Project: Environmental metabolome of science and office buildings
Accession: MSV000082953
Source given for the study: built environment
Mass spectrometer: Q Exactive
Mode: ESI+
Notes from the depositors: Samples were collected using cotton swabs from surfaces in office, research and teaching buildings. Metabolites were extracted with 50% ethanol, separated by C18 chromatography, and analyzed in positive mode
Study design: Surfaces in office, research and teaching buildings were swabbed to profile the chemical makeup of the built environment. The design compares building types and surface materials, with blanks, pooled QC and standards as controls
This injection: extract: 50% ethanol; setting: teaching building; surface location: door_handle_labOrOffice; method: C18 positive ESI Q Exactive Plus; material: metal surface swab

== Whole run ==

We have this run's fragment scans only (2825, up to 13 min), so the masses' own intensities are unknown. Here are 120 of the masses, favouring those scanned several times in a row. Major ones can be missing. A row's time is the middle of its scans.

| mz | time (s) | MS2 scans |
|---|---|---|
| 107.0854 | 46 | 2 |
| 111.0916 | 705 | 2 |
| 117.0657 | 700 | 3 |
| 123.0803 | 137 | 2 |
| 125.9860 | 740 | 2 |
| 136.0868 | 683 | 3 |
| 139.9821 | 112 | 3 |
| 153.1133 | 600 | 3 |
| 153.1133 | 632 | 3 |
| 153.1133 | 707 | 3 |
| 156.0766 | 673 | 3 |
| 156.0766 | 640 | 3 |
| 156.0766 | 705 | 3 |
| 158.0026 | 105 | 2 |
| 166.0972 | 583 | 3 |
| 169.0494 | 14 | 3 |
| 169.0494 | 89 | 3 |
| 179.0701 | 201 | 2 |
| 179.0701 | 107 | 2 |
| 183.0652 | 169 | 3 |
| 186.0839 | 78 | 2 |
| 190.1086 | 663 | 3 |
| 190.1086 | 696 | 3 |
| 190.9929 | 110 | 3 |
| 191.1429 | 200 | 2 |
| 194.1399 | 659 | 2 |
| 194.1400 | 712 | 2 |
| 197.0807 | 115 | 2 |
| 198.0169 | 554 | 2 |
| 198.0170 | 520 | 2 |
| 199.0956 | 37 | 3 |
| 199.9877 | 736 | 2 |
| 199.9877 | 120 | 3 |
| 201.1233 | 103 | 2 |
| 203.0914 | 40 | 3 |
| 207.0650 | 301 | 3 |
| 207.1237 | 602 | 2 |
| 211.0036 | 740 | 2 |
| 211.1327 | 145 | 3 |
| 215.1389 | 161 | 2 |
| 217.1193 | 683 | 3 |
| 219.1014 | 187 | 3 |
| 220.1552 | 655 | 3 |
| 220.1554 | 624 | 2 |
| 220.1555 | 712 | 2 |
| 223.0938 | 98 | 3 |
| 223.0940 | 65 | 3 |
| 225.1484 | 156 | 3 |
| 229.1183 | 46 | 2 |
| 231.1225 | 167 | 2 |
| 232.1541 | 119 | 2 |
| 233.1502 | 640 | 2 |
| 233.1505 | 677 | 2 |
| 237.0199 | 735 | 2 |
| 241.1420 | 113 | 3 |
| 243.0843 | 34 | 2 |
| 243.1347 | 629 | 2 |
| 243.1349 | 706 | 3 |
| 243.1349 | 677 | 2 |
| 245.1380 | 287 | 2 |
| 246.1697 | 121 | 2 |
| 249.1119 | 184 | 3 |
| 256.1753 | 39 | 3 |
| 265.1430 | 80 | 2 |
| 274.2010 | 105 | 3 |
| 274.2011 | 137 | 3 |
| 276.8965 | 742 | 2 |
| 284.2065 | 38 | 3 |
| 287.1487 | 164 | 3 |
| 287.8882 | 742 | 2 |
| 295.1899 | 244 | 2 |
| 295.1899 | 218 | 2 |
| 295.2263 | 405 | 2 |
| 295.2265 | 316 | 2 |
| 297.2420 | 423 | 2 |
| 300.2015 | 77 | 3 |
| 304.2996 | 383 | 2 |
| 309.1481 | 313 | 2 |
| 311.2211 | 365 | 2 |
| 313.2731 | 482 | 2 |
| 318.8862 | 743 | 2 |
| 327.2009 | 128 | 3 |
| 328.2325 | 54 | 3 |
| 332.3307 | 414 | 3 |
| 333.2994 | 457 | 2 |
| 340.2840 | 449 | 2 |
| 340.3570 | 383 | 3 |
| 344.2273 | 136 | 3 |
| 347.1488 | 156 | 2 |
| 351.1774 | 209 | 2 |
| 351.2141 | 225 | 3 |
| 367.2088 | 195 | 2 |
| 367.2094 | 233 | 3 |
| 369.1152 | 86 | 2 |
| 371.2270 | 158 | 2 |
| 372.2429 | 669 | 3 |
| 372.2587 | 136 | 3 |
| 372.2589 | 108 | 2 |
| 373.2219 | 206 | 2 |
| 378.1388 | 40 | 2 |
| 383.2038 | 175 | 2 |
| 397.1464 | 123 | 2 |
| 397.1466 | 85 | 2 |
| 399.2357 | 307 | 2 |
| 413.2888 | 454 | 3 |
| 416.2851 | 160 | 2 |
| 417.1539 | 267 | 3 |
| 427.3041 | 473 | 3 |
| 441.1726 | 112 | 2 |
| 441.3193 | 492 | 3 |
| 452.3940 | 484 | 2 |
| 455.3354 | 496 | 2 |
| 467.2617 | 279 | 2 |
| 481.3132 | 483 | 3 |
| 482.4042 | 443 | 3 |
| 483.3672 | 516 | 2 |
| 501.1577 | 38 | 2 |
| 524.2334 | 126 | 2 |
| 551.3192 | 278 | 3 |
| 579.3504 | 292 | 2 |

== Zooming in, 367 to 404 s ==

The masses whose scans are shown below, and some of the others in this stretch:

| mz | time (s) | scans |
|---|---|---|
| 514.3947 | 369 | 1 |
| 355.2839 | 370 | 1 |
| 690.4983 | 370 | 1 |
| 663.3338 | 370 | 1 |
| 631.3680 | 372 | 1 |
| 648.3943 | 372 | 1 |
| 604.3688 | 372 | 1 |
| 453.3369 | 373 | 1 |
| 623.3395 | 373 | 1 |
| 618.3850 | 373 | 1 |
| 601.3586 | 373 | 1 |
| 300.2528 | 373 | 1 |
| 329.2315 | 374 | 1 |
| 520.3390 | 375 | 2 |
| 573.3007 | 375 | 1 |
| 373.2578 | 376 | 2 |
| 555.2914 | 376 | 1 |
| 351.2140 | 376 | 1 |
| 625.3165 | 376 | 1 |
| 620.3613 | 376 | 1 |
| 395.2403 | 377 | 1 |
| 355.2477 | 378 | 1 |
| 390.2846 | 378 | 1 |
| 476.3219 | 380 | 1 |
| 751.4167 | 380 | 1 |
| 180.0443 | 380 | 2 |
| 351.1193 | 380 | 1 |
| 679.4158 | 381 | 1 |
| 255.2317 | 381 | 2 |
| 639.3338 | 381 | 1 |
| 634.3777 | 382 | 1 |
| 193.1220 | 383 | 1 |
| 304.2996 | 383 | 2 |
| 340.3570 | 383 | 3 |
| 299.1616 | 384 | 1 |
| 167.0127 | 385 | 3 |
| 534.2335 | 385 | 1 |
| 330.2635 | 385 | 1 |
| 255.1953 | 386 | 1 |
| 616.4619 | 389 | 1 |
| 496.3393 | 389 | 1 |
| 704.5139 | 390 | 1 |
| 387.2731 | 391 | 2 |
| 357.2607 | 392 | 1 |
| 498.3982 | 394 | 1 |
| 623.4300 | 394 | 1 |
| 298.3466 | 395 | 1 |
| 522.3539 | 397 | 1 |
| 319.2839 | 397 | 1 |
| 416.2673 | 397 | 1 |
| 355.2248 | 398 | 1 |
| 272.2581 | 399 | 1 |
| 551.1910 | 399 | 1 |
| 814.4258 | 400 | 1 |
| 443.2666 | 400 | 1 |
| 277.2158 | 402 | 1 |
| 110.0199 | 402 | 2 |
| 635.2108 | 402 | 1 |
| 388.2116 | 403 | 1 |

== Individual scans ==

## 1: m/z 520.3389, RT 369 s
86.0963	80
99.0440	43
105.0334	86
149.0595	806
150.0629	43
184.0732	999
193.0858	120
Likely formula C26H50NO7P ([M+H]+, ion C26H51NO7P+). Class: Glycerophospholipids.
Annotated peaks: 193.0858 = C11H13O3+; 184.0732 = C5H15NO4P+; 149.0595 = C9H9O2+; 105.0334 = C7H5O+; 99.0440 = C5H7O2+; 86.0963 = C5H12N+

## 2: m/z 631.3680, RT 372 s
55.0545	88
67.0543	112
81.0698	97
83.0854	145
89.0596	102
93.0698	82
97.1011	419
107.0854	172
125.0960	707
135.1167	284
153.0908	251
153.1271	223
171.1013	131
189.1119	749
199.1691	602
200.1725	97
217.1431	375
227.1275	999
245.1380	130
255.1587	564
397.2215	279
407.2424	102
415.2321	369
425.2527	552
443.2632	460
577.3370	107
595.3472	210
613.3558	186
Composition C32H55O12+; not identified further. Class: Glycerolipids.
Annotated peaks: 613.3558 = C32H53O11+; 595.3472 = C32H51O10+; 577.3370 = C32H49O9+; 443.2632 = C23H39O8+; 425.2527 = C23H37O7+; 415.2321 = C21H35O8+; 407.2424 = C23H35O6+; 397.2215 = C21H33O7+; 255.1587 = C14H23O4+; 245.1380 = C12H21O5+; 227.1275 = C12H19O4+; 217.1431 = C11H21O4+; 199.1691 = C12H23O2+; 189.1119 = C9H17O4+; 171.1013 = C9H15O3+; 153.1271 = C10H17O+; 153.0908 = C9H13O2+; 135.1167 = C10H15+; 125.0960 = C8H13O+; 107.0854 = C8H11+; 97.1011 = C7H13+; 93.0698 = C7H9+; 89.0596 = C4H9O2+; 83.0854 = C6H11+; 81.0698 = C6H9+; 67.0543 = C5H7+; 55.0545 = C4H7+

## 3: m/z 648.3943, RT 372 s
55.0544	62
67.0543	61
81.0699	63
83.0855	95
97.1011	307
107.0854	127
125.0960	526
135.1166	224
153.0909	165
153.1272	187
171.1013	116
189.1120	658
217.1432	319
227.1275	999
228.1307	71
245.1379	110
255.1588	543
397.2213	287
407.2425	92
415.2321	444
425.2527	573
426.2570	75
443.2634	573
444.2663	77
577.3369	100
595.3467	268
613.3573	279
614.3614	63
Tentative composition C32H58NO12+.
Annotated peaks: 613.3573 = C32H53O11+; 595.3467 = C32H51O10+; 577.3369 = C32H49O9+; 443.2634 = C23H39O8+; 425.2527 = C23H37O7+; 415.2321 = C21H35O8+; 397.2213 = C21H33O7+; 255.1588 = C14H23O4+; 245.1379 = C12H21O5+; 227.1275 = C12H19O4+; 217.1432 = C11H21O4+; 189.1120 = C9H17O4+; 171.1013 = C9H15O3+; 153.1272 = C10H17O+; 153.0909 = C9H13O2+; 135.1166 = C10H15+; 125.0960 = C8H13O+; 107.0854 = C8H11+; 97.1011 = C7H13+; 83.0855 = C6H11+; 81.0699 = C6H9+; 67.0543 = C5H7+; 55.0544 = C4H7+

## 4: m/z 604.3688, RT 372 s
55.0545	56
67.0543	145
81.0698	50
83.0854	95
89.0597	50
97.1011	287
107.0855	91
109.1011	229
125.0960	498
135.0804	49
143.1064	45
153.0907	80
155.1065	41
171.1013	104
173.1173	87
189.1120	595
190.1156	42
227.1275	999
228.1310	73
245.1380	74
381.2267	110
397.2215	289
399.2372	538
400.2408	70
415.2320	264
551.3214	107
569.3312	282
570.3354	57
Tentative composition C30H54NO11+.
Annotated peaks: 569.3312 = C30H49O10+; 551.3214 = C30H47O9+; 415.2320 = C21H35O8+; 399.2372 = C21H35O7+; 397.2215 = C21H33O7+; 381.2267 = C21H33O6+; 245.1380 = C12H21O5+; 227.1275 = C12H19O4+; 189.1120 = C9H17O4+; 173.1173 = C9H17O3+; 171.1013 = C9H15O3+; 155.1065 = C9H15O2+; 153.0907 = C9H13O2+; 143.1064 = C8H15O2+; 135.0804 = C9H11O+; 125.0960 = C8H13O+; 109.1011 = C8H13+; 107.0855 = C8H11+; 97.1011 = C7H13+; 89.0597 = C4H9O2+; 83.0854 = C6H11+; 81.0698 = C6H9+; 67.0543 = C5H7+; 55.0545 = C4H7+

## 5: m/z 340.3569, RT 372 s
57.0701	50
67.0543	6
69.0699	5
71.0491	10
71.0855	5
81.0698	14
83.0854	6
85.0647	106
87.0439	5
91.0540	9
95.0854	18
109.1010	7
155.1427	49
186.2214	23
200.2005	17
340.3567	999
Likely formula C22H46NO ([M]+, ion C22H46NO+).
Annotated peaks: 340.3567 = precursor; 200.2005 = C12H26NO+; 186.2214 = C12H28N+; 155.1427 = C10H19O+; 109.1010 = C8H13+; 95.0854 = C7H11+; 85.0647 = C5H9O+; 83.0854 = C6H11+; 81.0698 = C6H9+; 71.0855 = C5H11+; 71.0491 = C4H7O+; 69.0699 = C5H9+; 67.0543 = C5H7+; 57.0701 = C4H9+

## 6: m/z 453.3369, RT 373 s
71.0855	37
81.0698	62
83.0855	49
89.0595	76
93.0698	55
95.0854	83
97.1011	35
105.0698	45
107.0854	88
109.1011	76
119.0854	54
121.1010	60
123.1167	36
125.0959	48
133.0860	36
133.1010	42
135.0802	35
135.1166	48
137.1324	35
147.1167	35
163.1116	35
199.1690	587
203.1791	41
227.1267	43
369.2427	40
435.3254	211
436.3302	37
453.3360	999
Tentative composition C30H45O3+.
Annotated peaks: 453.3360 = precursor; 435.3254 = C30H43O2+; 369.2427 = C24H33O3+; 203.1791 = C15H23+; 199.1690 = C12H23O2+; 163.1116 = C11H15O+; 147.1167 = C11H15+; 137.1324 = C10H17+; 135.1166 = C10H15+; 135.0802 = C9H11O+; 133.1010 = C10H13+; 125.0959 = C8H13O+; 123.1167 = C9H15+; 121.1010 = C9H13+; 119.0854 = C9H11+; 109.1011 = C8H13+; 107.0854 = C8H11+; 105.0698 = C8H9+; 97.1011 = C7H13+; 95.0854 = C7H11+; 93.0698 = C7H9+; 83.0855 = C6H11+; 81.0698 = C6H9+; 71.0855 = C5H11+

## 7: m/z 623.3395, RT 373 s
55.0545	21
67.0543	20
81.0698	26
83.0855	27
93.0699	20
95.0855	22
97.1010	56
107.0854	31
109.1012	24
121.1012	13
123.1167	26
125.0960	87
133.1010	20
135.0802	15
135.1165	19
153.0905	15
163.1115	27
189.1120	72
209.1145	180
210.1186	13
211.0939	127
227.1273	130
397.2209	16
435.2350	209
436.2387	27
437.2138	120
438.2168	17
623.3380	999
Likely formula C31H52O11 ([M+Na]+, ion C31H52NaO11+).
Annotated peaks: 623.3380 = precursor; 437.2138 = C21H34NaO8+; 435.2350 = C22H36NaO7+; 397.2209 = C21H33O7+; 227.1273 = C12H19O4+; 211.0939 = C9H16NaO4+; 209.1145 = C10H18NaO3+; 189.1120 = C9H17O4+; 163.1115 = C11H15O+; 153.0905 = C9H13O2+; 135.1165 = C10H15+; 135.0802 = C9H11O+; 133.1010 = C10H13+; 125.0960 = C8H13O+; 123.1167 = C9H15+; 121.1012 = C9H13+; 109.1012 = C8H13+; 107.0854 = C8H11+; 97.1010 = C7H13+; 95.0855 = C7H11+; 93.0699 = C7H9+; 83.0855 = C6H11+; 81.0698 = C6H9+; 67.0543 = C5H7+; 55.0545 = C4H7+

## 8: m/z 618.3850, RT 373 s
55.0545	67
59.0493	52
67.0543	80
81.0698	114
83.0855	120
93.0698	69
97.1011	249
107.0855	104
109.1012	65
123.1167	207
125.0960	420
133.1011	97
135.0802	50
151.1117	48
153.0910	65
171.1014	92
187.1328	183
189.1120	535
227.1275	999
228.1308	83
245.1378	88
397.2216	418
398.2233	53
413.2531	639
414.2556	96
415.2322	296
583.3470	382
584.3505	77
Elutes with scan 7, and the two masses fit one molecule, C31H52O11, as [M+Na]+ there and [M+NH4]+ here. That would make the ion C31H56NO11+.
Annotated peaks: 583.3470 = C31H51O10+; 415.2322 = C21H35O8+; 413.2531 = C22H37O7+; 397.2216 = C21H33O7+; 245.1378 = C12H21O5+; 227.1275 = C12H19O4+; 189.1120 = C9H17O4+; 187.1328 = C10H19O3+; 171.1014 = C9H15O3+; 153.0910 = C9H13O2+; 151.1117 = C10H15O+; 135.0802 = C9H11O+; 133.1011 = C10H13+; 125.0960 = C8H13O+; 123.1167 = C9H15+; 109.1012 = C8H13+; 107.0855 = C8H11+; 97.1011 = C7H13+; 93.0698 = C7H9+; 83.0855 = C6H11+; 81.0698 = C6H9+; 67.0543 = C5H7+; 59.0493 = C3H7O+; 55.0545 = C4H7+

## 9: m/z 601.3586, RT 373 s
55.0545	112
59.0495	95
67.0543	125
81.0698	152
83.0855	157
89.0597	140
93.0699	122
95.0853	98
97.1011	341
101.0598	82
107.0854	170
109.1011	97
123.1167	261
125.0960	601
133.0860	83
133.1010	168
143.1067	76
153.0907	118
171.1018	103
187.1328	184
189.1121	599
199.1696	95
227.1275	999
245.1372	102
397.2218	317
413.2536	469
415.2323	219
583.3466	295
Appears at about the same time as scan 7, and the two masses fit one molecule, C31H52O11, as [M+Na]+ there and [M+H]+ here. That would make the ion C31H53O11+.
Annotated peaks: 583.3466 = C31H51O10+; 415.2323 = C21H35O8+; 413.2536 = C22H37O7+; 397.2218 = C21H33O7+; 245.1372 = C12H21O5+; 227.1275 = C12H19O4+; 199.1696 = C12H23O2+; 189.1121 = C9H17O4+; 187.1328 = C10H19O3+; 171.1018 = C9H15O3+; 153.0907 = C9H13O2+; 143.1067 = C8H15O2+; 133.1010 = C10H13+; 133.0860 = C6H13O3+; 125.0960 = C8H13O+; 123.1167 = C9H15+; 109.1011 = C8H13+; 107.0854 = C8H11+; 101.0598 = C5H9O2+; 97.1011 = C7H13+; 95.0853 = C7H11+; 93.0699 = C7H9+; 89.0597 = C4H9O2+; 83.0855 = C6H11+; 81.0698 = C6H9+; 67.0543 = C5H7+; 59.0495 = C3H7O+; 55.0545 = C4H7+

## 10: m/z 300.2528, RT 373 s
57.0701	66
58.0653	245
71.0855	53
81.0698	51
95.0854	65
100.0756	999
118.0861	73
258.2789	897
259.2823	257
Tentatively Val-C12:0, CCCCCCCCCCCC(=O)NC(C(=O)O)C(C)C or a related isomer (C17H33NO3, [M+H]+).
Annotated peaks: 118.0861 = C5H12NO2+; 100.0756 = C5H10NO+; 95.0854 = C7H11+; 81.0698 = C6H9+; 71.0855 = C5H11+; 58.0653 = C3H8N+; 57.0701 = C4H9+

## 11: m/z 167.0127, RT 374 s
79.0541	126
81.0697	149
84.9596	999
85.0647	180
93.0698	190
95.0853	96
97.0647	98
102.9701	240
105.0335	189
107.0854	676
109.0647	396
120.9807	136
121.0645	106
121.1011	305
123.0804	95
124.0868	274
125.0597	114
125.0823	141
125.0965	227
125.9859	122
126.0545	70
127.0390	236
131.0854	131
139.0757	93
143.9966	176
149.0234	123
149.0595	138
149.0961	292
Likely inorganic or metal-containing ion. This scan alone may not settle the call.

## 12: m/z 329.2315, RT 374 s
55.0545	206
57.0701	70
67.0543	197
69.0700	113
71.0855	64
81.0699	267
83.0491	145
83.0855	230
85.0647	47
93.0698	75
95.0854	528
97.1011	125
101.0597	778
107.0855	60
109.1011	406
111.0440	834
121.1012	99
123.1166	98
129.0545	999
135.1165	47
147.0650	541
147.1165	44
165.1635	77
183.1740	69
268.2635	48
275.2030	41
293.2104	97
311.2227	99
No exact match. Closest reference: FA 18:2;O ([M+H]+ 297.2424), shifted by +31.9898 (+O2). So [M+H]+ of C18H32O5. The formula is firmer than the structure.
Annotated peaks: 293.2104 = C18H29O3+; 147.1165 = C11H15+; 135.1165 = C10H15+; 129.0545 = C6H9O3+; 123.1166 = C9H15+; 121.1012 = C9H13+; 111.0440 = C6H7O2+; 109.1011 = C8H13+; 107.0855 = C8H11+; 101.0597 = C5H9O2+; 97.1011 = C7H13+; 95.0854 = C7H11+; 93.0698 = C7H9+; 85.0647 = C5H9O+; 83.0855 = C6H11+; 83.0491 = C5H7O+; 81.0699 = C6H9+; 71.0855 = C5H11+; 69.0700 = C5H9+; 67.0543 = C5H7+; 57.0701 = C4H9+; 55.0545 = C4H7+

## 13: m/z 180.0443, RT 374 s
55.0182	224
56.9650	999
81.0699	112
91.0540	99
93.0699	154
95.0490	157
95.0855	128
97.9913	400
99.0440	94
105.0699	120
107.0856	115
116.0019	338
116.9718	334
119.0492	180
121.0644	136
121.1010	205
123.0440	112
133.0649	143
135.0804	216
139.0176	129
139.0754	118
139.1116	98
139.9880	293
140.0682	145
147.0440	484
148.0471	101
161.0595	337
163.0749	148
Fragments with one fitting formula: 105.0699 C8H9+, 55.0182 C3H3O+.

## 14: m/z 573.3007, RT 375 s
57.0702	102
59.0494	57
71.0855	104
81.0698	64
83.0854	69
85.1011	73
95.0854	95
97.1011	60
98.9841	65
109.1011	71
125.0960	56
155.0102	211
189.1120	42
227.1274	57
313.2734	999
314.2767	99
A weak lead: LPI 16:0, C25H49O12P, [M+H]+. This scan alone may not settle the call.
Annotated peaks: 313.2734 = C19H37O3+; 227.1274 = C12H19O4+; 189.1120 = C9H17O4+; 155.0102 = C3H8O5P+; 125.0960 = C8H13O+; 109.1011 = C8H13+; 98.9841 = H4O4P+; 97.1011 = C7H13+; 95.0854 = C7H11+; 85.1011 = C6H13+; 83.0854 = C6H11+; 81.0698 = C6H9+; 71.0855 = C5H11+; 59.0494 = C3H7O+; 57.0702 = C4H9+

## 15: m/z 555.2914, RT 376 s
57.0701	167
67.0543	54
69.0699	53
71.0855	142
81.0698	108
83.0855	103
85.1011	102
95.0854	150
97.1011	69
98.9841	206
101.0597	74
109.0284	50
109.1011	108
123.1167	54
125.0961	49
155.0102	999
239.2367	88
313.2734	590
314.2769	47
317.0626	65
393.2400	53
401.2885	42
Elutes with scan 14, and together they fit one molecule, C25H49O12P, as [M+H]+ there and [M+H-H2O]+ here. Likely the lipid LPI 16:0 (C25H49O12P, [M+H-H2O]+).
Annotated peaks: 401.2885 = C22H41O6+; 393.2400 = C19H38O6P+; 317.0626 = C9H18O10P+; 313.2734 = C19H37O3+; 239.2367 = C16H31O+; 155.0102 = C3H8O5P+; 125.0961 = C8H13O+; 123.1167 = C9H15+; 109.1011 = C8H13+; 109.0284 = C6H5O2+; 101.0597 = C5H9O2+; 98.9841 = H4O4P+; 97.1011 = C7H13+; 95.0854 = C7H11+; 85.1011 = C6H13+; 83.0855 = C6H11+; 81.0698 = C6H9+; 71.0855 = C5H11+; 69.0699 = C5H9+; 67.0543 = C5H7+; 57.0701 = C4H9+

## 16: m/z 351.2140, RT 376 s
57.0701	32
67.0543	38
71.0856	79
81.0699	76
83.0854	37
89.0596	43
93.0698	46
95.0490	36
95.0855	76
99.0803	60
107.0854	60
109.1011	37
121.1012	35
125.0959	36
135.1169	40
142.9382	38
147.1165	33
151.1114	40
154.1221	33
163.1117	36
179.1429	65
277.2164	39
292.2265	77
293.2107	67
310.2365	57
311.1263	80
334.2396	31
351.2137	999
Comes out with scan 12, and together they fit one molecule, C18H32O5, as [M+H]+ there and [M+Na]+ here. The ion is then C18H32NaO5+.
Annotated peaks: 351.2137 = precursor; 293.2107 = C18H29O3+; 277.2164 = C18H29O2+; 179.1429 = C12H19O+; 163.1117 = C11H15O+; 151.1114 = C10H15O+; 147.1165 = C11H15+; 135.1169 = C10H15+; 125.0959 = C8H13O+; 121.1012 = C9H13+; 109.1011 = C8H13+; 107.0854 = C8H11+; 99.0803 = C6H11O+; 95.0855 = C7H11+; 95.0490 = C6H7O+; 93.0698 = C7H9+; 83.0854 = C6H11+; 81.0699 = C6H9+; 71.0856 = C5H11+; 67.0543 = C5H7+; 57.0701 = C4H9+

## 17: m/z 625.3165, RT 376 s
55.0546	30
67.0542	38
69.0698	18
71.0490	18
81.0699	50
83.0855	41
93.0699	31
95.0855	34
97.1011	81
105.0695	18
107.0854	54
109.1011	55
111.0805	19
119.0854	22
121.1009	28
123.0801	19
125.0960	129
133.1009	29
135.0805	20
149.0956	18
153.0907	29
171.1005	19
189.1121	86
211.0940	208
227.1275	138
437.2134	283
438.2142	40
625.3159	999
Tentative composition C30H50NaO12+.
Annotated peaks: 625.3159 = precursor; 437.2134 = C21H34NaO8+; 227.1275 = C12H19O4+; 211.0940 = C9H16NaO4+; 189.1121 = C9H17O4+; 171.1005 = C9H15O3+; 153.0907 = C9H13O2+; 149.0956 = C10H13O+; 135.0805 = C9H11O+; 133.1009 = C10H13+; 125.0960 = C8H13O+; 123.0801 = C8H11O+; 121.1009 = C9H13+; 119.0854 = C9H11+; 111.0805 = C7H11O+; 109.1011 = C8H13+; 107.0854 = C8H11+; 105.0695 = C8H9+; 97.1011 = C7H13+; 95.0855 = C7H11+; 93.0699 = C7H9+; 83.0855 = C6H11+; 81.0699 = C6H9+; 71.0490 = C4H7O+; 69.0698 = C5H9+; 67.0542 = C5H7+; 55.0546 = C4H7+

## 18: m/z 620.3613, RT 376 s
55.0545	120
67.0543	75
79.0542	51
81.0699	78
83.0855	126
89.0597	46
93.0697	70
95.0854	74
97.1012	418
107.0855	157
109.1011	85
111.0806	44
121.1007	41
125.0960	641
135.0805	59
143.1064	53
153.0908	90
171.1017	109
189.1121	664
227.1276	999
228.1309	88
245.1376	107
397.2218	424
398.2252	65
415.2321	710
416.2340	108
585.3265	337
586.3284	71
Tentative composition C30H54NO12+.
Annotated peaks: 585.3265 = C30H49O11+; 415.2321 = C21H35O8+; 397.2218 = C21H33O7+; 245.1376 = C12H21O5+; 227.1276 = C12H19O4+; 189.1121 = C9H17O4+; 171.1017 = C9H15O3+; 153.0908 = C9H13O2+; 143.1064 = C8H15O2+; 135.0805 = C9H11O+; 125.0960 = C8H13O+; 121.1007 = C9H13+; 111.0806 = C7H11O+; 109.1011 = C8H13+; 107.0855 = C8H11+; 97.1012 = C7H13+; 95.0854 = C7H11+; 93.0697 = C7H9+; 89.0597 = C4H9O2+; 83.0855 = C6H11+; 81.0699 = C6H9+; 79.0542 = C6H7+; 67.0543 = C5H7+; 55.0545 = C4H7+

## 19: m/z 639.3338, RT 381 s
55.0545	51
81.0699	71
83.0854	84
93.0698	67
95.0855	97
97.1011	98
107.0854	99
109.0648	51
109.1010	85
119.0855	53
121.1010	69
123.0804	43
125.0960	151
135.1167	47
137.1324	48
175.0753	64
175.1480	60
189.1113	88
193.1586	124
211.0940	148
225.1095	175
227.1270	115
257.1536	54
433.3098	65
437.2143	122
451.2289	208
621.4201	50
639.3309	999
Likely formula C31H52O12 ([M+Na]+, ion C31H52NaO12+). This ion alone may not settle the call.
Annotated peaks: 639.3309 = precursor; 451.2289 = C22H36NaO8+; 437.2143 = C21H34NaO8+; 433.3098 = C30H41O2+; 257.1536 = C17H21O2+; 227.1270 = C12H19O4+; 225.1095 = C10H18NaO4+; 211.0940 = C9H16NaO4+; 193.1586 = C13H21O+; 189.1113 = C9H17O4+; 175.1480 = C13H19+; 175.0753 = C11H11O2+; 137.1324 = C10H17+; 135.1167 = C10H15+; 125.0960 = C8H13O+; 123.0804 = C8H11O+; 121.1010 = C9H13+; 119.0855 = C9H11+; 109.1010 = C8H13+; 109.0648 = C7H9O+; 107.0854 = C8H11+; 97.1011 = C7H13+; 95.0855 = C7H11+; 93.0698 = C7H9+; 83.0854 = C6H11+; 81.0699 = C6H9+; 55.0545 = C4H7+

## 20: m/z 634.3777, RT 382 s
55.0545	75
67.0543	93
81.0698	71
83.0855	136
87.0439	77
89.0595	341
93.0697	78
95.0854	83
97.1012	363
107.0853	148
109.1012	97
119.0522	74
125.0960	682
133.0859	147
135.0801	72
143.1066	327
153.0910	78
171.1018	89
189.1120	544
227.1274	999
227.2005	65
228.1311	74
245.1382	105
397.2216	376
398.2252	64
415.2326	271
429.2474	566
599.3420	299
Comes out with scan 19, and the two masses fit one molecule, C31H52O12, as [M+Na]+ there and [M+NH4]+ here. So this ion is probably C31H56NO12+.
Annotated peaks: 599.3420 = C31H51O11+; 429.2474 = C22H37O8+; 415.2326 = C21H35O8+; 397.2216 = C21H33O7+; 245.1382 = C12H21O5+; 227.2005 = C14H27O2+; 227.1274 = C12H19O4+; 189.1120 = C9H17O4+; 171.1018 = C9H15O3+; 153.0910 = C9H13O2+; 143.1066 = C8H15O2+; 135.0801 = C9H11O+; 133.0859 = C6H13O3+; 125.0960 = C8H13O+; 109.1012 = C8H13+; 107.0853 = C8H11+; 97.1012 = C7H13+; 95.0854 = C7H11+; 93.0697 = C7H9+; 89.0595 = C4H9O2+; 87.0439 = C4H7O2+; 83.0855 = C6H11+; 81.0698 = C6H9+; 67.0543 = C5H7+; 55.0545 = C4H7+

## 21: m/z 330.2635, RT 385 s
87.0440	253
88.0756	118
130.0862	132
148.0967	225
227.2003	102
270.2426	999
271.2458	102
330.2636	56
Tentatively 2-[dodecanoyl(2-hydroxyethyl)amino]ethyl acetate, CCCCCCCCCCCC(=O)N(CCO)CCOC(C)=O or a related isomer (C18H35NO4, [M+H]+). Class: Fatty Acyls.
Annotated peaks: 330.2636 = precursor; 270.2426 = C16H32NO2+; 227.2003 = C14H27O2+; 148.0967 = C6H14NO3+; 130.0862 = C6H12NO2+; 88.0756 = C4H10NO+; 87.0440 = C4H7O2+

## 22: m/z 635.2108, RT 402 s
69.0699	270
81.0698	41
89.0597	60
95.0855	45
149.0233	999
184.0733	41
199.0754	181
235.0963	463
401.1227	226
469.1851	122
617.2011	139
Tentative composition C34H35O12+.
Annotated peaks: 617.2011 = C34H33O11+; 469.1851 = C26H29O8+; 401.1227 = C21H21O8+; 235.0963 = C13H15O4+; 199.0754 = C13H11O2+; 149.0233 = C8H5O3+; 95.0855 = C7H11+; 89.0597 = C4H9O2+; 81.0698 = C6H9+; 69.0699 = C5H9+

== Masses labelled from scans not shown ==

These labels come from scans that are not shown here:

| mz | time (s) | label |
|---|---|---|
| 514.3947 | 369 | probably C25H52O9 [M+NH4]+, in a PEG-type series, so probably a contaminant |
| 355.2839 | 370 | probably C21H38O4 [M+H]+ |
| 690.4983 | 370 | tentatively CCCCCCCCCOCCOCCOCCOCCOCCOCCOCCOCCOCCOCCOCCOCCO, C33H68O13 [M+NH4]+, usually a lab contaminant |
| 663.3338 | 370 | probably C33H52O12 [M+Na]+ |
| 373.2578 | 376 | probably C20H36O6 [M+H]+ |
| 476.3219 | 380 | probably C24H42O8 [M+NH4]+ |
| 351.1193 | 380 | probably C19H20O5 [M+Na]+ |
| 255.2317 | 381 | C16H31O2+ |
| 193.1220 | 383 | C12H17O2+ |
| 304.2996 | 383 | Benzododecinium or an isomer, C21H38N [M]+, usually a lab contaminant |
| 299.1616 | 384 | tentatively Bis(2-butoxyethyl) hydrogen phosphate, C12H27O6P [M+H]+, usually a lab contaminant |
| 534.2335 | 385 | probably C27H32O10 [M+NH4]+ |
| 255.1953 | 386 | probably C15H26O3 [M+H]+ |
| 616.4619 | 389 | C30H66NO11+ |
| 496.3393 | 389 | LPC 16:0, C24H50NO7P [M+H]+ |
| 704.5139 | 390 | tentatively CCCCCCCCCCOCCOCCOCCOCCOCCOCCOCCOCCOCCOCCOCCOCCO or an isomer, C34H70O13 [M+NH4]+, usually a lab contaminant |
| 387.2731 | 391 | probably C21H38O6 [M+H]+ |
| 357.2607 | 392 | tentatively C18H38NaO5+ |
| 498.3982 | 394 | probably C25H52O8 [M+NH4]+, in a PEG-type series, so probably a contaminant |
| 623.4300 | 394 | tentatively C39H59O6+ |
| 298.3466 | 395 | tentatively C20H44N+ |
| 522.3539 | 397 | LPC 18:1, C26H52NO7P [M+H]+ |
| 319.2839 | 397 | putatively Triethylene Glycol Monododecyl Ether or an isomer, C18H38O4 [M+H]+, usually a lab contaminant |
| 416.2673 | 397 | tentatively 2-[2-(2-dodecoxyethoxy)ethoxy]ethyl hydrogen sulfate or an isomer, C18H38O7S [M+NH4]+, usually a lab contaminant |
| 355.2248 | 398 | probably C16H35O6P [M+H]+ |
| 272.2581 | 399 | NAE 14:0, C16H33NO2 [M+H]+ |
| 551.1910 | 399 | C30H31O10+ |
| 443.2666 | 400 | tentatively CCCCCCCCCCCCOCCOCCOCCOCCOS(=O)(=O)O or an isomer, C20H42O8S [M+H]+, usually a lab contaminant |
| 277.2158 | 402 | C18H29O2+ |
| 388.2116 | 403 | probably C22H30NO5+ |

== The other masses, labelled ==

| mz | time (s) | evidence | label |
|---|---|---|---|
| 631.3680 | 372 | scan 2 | C32H55O12+ |
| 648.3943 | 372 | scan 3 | tentatively C32H58NO12+ |
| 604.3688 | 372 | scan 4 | tentatively C30H54NO11+ |
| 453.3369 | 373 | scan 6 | tentatively C30H45O3+ |
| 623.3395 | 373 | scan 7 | probably C31H52O11 [M+Na]+ |
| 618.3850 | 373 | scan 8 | tentatively C31H56NO11+ |
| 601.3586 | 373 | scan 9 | tentatively C31H53O11+ |
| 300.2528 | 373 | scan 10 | tentatively Val-C12:0 or an isomer, C17H33NO3 [M+H]+ |
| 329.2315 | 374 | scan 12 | probably C18H32O5 [M+H]+ |
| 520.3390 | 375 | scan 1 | probably C26H50NO7P [M+H]+ |
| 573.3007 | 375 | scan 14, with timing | probably [M+H]+ of the molecule that gives 555.2914 (likely LPI 16:0) |
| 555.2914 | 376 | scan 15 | likely LPI 16:0, C25H49O12P [M+H-H2O]+ |
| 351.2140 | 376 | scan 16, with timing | probably [M+Na]+ of the molecule that gives 329.2315 (C18H32O5) |
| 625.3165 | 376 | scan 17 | tentatively C30H50NaO12+ |
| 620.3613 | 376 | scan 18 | tentatively C30H54NO12+ |
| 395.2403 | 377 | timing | probably [M+Na]+ of the molecule that gives 373.2578 (C20H36O6) |
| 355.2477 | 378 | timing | probably [M+H-H2O]+ of the molecule that gives 373.2578 (C20H36O6) |
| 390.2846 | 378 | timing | probably [M+NH4]+ of the molecule that gives 373.2578 (C20H36O6) |
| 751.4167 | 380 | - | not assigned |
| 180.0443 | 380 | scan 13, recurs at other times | not assigned (perhaps background, or a peak's tail) |
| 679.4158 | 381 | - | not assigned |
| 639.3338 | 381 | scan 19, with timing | probably [M+Na]+ of the molecule that gives 634.3777 (C31H52O12) |
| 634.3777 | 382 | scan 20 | probably C31H52O12 [M+NH4]+ |
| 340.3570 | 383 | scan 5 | probably C22H46NO [M]+ |
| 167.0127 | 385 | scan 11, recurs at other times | probably an inorganic or metal-containing ion (perhaps background, or a peak's tail) |
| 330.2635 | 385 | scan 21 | tentatively 2-[dodecanoyl(2-hydroxyethyl)amino]ethyl acetate or an isomer, C18H35NO4 [M+H]+, usually a lab contaminant |
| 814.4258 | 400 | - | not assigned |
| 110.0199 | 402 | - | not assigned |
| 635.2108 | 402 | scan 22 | tentatively C34H35O12+ |

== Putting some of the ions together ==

- At 374 s, 2 masses probably come from one molecule, C18H32O5: 329.2315 [M+H]+ and 351.2140 [M+Na]+.
- At 376 s, 4 masses probably come from one molecule, C20H36O6: 373.2578 [M+H]+, 395.2403 [M+Na]+, 390.2846 [M+NH4]+ and 355.2477 [M+H-H2O]+.
- At 376 s, 2 masses probably come from one molecule, likely LPI 16:0 (C25H49O12P): 555.2914 [M+H-H2O]+ and 573.3007 [M+H]+.
- At 382 s, 2 masses probably come from one molecule, C31H52O12: 634.3777 [M+NH4]+ and 639.3338 [M+Na]+.